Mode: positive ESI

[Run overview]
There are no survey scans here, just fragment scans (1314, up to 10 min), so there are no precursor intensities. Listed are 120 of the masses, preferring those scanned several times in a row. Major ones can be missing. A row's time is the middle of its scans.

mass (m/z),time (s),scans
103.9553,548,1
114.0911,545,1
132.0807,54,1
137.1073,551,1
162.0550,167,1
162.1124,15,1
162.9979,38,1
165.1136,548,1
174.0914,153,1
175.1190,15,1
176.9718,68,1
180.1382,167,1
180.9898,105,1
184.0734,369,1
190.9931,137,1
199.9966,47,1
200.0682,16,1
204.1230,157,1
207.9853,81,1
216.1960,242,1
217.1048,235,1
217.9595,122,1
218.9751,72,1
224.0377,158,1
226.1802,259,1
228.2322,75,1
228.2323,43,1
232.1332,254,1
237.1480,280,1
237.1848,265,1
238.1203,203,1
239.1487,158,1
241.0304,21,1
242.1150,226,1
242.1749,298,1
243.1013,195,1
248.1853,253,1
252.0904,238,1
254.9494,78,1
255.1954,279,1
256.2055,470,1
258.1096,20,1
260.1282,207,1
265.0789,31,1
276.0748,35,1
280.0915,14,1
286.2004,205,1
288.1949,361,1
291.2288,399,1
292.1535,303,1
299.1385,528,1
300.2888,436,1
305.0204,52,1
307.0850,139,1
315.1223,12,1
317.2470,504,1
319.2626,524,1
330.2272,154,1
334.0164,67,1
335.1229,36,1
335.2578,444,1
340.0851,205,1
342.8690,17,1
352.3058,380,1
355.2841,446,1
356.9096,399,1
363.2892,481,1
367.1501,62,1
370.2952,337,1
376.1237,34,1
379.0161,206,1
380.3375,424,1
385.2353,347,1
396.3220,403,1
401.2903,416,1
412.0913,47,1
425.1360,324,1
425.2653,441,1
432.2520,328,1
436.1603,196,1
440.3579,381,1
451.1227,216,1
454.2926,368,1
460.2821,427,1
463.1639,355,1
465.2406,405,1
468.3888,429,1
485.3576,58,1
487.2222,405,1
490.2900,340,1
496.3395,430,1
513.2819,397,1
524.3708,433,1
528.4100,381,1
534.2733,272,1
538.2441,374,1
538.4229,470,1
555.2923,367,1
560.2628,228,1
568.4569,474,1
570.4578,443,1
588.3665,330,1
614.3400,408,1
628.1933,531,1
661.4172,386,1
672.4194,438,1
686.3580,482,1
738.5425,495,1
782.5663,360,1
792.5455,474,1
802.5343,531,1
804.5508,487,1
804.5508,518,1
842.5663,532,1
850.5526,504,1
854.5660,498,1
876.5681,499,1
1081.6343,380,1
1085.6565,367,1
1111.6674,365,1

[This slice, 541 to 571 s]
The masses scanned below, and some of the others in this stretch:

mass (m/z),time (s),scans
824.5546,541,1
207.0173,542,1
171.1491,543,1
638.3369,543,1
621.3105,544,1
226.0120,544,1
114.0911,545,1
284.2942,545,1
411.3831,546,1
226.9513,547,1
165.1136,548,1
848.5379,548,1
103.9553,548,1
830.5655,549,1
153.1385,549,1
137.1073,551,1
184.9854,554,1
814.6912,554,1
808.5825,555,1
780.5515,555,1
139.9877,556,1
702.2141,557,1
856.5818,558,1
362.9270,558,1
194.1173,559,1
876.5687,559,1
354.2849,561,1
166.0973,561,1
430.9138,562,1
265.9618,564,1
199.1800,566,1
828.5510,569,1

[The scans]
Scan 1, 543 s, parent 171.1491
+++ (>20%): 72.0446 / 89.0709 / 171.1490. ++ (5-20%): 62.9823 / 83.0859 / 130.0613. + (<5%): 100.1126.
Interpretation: Ion C9H19N2O+, likely [M+H]+ of C9H18N2O; structure open. (p = 0.88).
Peak assignments:
- m/z 72.0446 C3H6NO+ (loss of C6H13N)
- m/z 83.0859 C6H11+ (loss of C3H8N2O)
- m/z 89.0709 C3H9N2O+ (loss of C6H10)
- m/z 100.1126 C6H14N+ (loss of C3H5NO)
- m/z 171.1490 C9H19N2O+ (precursor)
Ranked candidates for C9H18N2O [M+H]+:
- 27% 3-Cyclohexyl-1,1-dimethylurea, CN(C)C(=O)NC1CCCCC1
- 73% none of these

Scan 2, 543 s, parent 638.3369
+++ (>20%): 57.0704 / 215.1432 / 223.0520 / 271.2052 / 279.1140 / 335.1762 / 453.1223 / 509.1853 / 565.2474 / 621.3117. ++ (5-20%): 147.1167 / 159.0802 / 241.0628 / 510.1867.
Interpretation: [M+NH4]+ of C33H50O7P2; best candidate, uncertain: CC(C)(C)c1ccc(OP2OCC3(CO2)COP(=O)(Oc2ccc(C(C)(C)C)cc2C(C)(C)C)OC3)c(C(C)(C)C)c1. (p = 0.55).
Peak assignments:
- m/z 57.0704 C4H9+
- m/z 147.1167 C11H15+
- m/z 159.0802 C11H11O+
- m/z 215.1432 C15H19O+
- m/z 223.0520 C11H12O3P+
- m/z 241.0628 C11H14O4P+
- m/z 271.2052 C19H27O+
- m/z 279.1140 C15H20O3P+
- m/z 453.1223 C21H27O7P2+
- m/z 509.1853 C25H35O7P2+
- m/z 565.2474 C29H43O7P2+ (loss of C4H11N)
- m/z 621.3117 C33H51O7P2+ (loss of NH3)
Ranked candidates for C33H50O7P2 [M+NH4]+:
- 55% CC(C)(C)c1ccc(OP2OCC3(CO2)COP(=O)(Oc2ccc(C(C)(C)C)cc2C(C)(C)C)OC3)c(C(C)(C)C)c1
- 45% none of these

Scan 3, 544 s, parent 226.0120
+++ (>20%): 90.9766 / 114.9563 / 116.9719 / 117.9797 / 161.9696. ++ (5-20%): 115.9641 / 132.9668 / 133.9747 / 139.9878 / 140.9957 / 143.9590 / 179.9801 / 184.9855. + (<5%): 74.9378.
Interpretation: Likely inorganic or metal-containing ion. (p = 0.80)

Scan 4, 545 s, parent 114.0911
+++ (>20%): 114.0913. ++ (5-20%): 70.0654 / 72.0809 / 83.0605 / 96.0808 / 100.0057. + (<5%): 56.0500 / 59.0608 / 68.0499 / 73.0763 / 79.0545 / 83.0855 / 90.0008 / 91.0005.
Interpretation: Ion formula probably C6H12NO+.

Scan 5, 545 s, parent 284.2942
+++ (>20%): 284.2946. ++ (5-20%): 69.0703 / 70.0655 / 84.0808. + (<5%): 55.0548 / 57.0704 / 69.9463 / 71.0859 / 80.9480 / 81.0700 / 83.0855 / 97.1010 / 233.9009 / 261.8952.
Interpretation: Ion C18H38NO+, likely [M+H]+ of C18H37NO; structure open. (p = 0.77).
Peak assignments:
- m/z 55.0548 C4H7+
- m/z 57.0704 C4H9+
- m/z 69.0703 C5H9+
- m/z 70.0655 C4H8N+
- m/z 71.0859 C5H11+
- m/z 81.0700 C6H9+
- m/z 83.0855 C6H11+
- m/z 84.0808 C5H10N+
- m/z 97.1010 C7H13+
- m/z 284.2946 C18H38NO+ (precursor)

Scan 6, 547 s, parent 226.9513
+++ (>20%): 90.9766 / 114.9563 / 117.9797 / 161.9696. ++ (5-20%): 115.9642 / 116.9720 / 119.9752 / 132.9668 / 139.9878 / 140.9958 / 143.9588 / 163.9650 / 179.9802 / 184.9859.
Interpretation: Likely salt cluster ion. (p = 0.80)

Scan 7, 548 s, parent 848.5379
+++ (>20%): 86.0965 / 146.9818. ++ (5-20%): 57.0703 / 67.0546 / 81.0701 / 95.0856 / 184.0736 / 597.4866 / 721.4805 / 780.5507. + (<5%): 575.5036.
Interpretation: Ion formula probably C45H80NNaO10P+. This ion alone may not settle the call. (p = 0.70).
Peak assignments:
- m/z 57.0703 C4H9+
- m/z 67.0546 C5H7+
- m/z 81.0701 C6H9+
- m/z 86.0965 C5H12N+
- m/z 95.0856 C7H11+
- m/z 146.9818 C2H5NaO4P+
- m/z 575.5036 C37H67O4+

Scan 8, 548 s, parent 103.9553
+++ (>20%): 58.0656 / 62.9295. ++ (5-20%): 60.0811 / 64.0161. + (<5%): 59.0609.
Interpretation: Unknown.

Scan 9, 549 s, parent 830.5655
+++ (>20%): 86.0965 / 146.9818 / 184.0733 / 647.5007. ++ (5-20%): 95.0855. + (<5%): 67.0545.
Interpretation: Ion C46H82NNaO8P+, likely [M+Na]+ of C46H82NO8P; structure open. (p = 0.90). Likely class: Glycerophospholipids.
Peak assignments:
- m/z 67.0545 C5H7+
- m/z 86.0965 C5H12N+
- m/z 95.0855 C7H11+
- m/z 146.9818 C2H5NaO4P+

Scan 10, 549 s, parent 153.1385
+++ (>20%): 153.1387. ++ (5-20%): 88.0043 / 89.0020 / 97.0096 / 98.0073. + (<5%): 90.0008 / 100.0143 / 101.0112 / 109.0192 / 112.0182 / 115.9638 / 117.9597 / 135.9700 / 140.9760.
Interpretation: Ion formula probably C9H17N2+. This ion alone may not settle the call.

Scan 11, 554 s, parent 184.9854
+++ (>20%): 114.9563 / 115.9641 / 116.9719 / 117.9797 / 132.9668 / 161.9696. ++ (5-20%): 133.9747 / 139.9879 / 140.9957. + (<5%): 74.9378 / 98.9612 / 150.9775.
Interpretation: Likely inorganic or metal-containing ion. (p = 0.80)

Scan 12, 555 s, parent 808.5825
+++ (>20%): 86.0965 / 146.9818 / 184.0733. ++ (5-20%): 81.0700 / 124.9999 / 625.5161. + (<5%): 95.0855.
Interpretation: Ion formula probably C44H84NNaO8P+. (p = 0.52).
Peak assignments:
- m/z 81.0700 C6H9+
- m/z 86.0965 C5H12N+
- m/z 95.0855 C7H11+
- m/z 146.9818 C2H5NaO4P+

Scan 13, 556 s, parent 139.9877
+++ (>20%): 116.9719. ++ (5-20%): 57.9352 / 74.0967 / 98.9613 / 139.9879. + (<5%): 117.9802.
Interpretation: Likely inorganic or metal-containing ion. This scan alone may not settle the call. (p = 0.78)

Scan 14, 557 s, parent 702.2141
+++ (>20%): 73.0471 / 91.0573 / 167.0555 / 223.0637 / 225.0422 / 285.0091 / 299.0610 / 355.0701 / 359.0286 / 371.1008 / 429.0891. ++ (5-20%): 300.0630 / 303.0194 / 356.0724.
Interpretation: Likely siloxane background ion. (p = 0.95)

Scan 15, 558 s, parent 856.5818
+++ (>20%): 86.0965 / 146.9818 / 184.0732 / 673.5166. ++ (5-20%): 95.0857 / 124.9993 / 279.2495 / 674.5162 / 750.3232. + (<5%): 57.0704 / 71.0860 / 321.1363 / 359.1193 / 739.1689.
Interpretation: Tentatively the lipid PC 40:6 (C48H84NO8P, [M+Na]+). (p = 0.51).
Peak assignments:
- m/z 57.0704 C4H9+
- m/z 71.0860 C5H11+
- m/z 86.0965 C5H12N+
- m/z 95.0857 C7H11+
- m/z 146.9818 C2H5NaO4P+

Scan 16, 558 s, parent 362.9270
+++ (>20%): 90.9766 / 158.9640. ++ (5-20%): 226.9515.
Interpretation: Likely salt cluster ion. (p = 0.94)

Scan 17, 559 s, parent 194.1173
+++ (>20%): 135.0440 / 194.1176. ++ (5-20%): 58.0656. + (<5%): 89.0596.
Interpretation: [M]+ of C11H16NO2; best candidate, uncertain: (4-carboxyphenyl)methyl-trimethylazanium, C[N+](C)(C)Cc1ccc(C(=O)O)cc1. (p = 0.57).
Peak assignments:
- m/z 58.0656 C3H8N+
- m/z 135.0440 C8H7O2+ (loss of C3H9N)
- m/z 194.1176 C11H16NO2+ (precursor)
Ranked candidates for C11H16NO2 [M]+:
- 57% (4-carboxyphenyl)methyl-trimethylazanium, C[N+](C)(C)Cc1ccc(C(=O)O)cc1
- 6% (3-carboxyphenyl)methyl-trimethylazanium, C[N+](C)(C)Cc1cccc(C(=O)O)c1
- 37% none of these

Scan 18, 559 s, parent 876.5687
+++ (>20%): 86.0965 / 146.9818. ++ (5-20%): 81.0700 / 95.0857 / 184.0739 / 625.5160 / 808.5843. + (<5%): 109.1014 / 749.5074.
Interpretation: By mass alone: 95.0857 C7H11+, 86.0965 C5H12N+, 81.0700 C6H9+.

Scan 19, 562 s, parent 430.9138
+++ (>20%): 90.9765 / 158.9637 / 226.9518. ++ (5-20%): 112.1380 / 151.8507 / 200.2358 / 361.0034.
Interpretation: Likely salt cluster ion. (p = 0.84)

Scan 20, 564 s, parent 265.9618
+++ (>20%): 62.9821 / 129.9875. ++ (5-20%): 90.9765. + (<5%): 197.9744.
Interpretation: Likely inorganic or metal-containing ion. (p = 0.80)

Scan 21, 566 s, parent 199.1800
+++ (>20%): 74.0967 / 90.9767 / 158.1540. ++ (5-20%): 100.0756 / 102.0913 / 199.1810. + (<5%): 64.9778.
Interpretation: Ion formula probably C11H23N2O+. (p = 0.89).
Peak assignments:
- m/z 74.0967 C4H12N+
- m/z 100.0756 C5H10NO+ (loss of C6H13N)
- m/z 102.0913 C5H12NO+ (loss of C6H11N)
- m/z 158.1540 C9H20NO+ (loss of C2H3N)
- m/z 199.1810 C11H23N2O+ (precursor)

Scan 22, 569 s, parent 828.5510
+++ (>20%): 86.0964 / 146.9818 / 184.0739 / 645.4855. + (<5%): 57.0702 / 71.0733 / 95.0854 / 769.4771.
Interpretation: Ion C46H80NNaO8P+, likely [M+Na]+ of C46H80NO8P; structure open. (p = 0.82). Likely class: Glycerophospholipids.
Peak assignments:
- m/z 57.0702 C4H9+
- m/z 86.0964 C5H12N+
- m/z 95.0854 C7H11+
- m/z 146.9818 C2H5NaO4P+
- m/z 769.4771 C43H71NaO8P+ (loss of C3H9N)

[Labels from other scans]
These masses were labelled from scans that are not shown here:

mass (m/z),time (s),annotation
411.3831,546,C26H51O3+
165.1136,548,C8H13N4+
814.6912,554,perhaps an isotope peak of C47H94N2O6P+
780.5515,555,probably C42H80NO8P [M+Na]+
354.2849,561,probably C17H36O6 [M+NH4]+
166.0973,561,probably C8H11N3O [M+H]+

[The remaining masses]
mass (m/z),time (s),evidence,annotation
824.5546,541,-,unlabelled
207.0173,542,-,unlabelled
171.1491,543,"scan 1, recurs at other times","probably C9H18N2O [M+H]+ (perhaps background, or a peak's tail)"
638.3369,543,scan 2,"tentatively CC(C)(C)c1ccc(OP2OCC3(CO2)COP(=O)(Oc2ccc(C(C)(C)C)cc2C(C)(C)C)OC3)c(C(C)(C)C)c1, C33H50O7P2 [M+NH4]+, usually a lab contaminant"
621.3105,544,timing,"probably [M+H]+ of the molecule that gives 638.3369 (C33H50O7P2), usually a lab contaminant"
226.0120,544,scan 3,probably an inorganic or metal-containing ion
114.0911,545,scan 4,tentatively C6H12NO+
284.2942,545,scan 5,probably C18H37NO [M+H]+
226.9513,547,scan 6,probably a salt cluster ion
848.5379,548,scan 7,tentatively C45H80NNaO10P+
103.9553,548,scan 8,unlabelled
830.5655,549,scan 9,probably C46H82NO8P [M+Na]+
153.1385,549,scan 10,tentatively C9H17N2+
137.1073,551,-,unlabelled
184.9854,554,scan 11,probably an inorganic or metal-containing ion
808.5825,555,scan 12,tentatively C44H84NNaO8P+
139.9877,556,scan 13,probably an inorganic or metal-containing ion
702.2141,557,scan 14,probably a siloxane background ion
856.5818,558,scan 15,"tentatively PC 40:6, C48H84NO8P [M+Na]+"
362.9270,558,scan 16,probably a salt cluster ion
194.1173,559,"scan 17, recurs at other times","tentatively (4-carboxyphenyl)methyl-trimethylazanium, C11H16NO2 [M]+, usually a lab contaminant (perhaps background, or a peak's tail)"
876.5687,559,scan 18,unlabelled
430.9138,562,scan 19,probably a salt cluster ion
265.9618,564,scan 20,probably an inorganic or metal-containing ion
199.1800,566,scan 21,tentatively C11H23N2O+
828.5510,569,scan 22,probably C46H80NO8P [M+Na]+

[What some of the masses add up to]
- At 543 s, 2 masses probably come from one molecule, tentatively CC(C)(C)c1ccc(OP2OCC3(CO2)COP(=O)(Oc2ccc(C(C)(C)C)cc2C(C)(C)C)OC3)c(C(C)(C)C)c1 (C33H50O7P2), usually a lab contaminant: 638.3369 [M+NH4]+ and 621.3105 [M+H]+.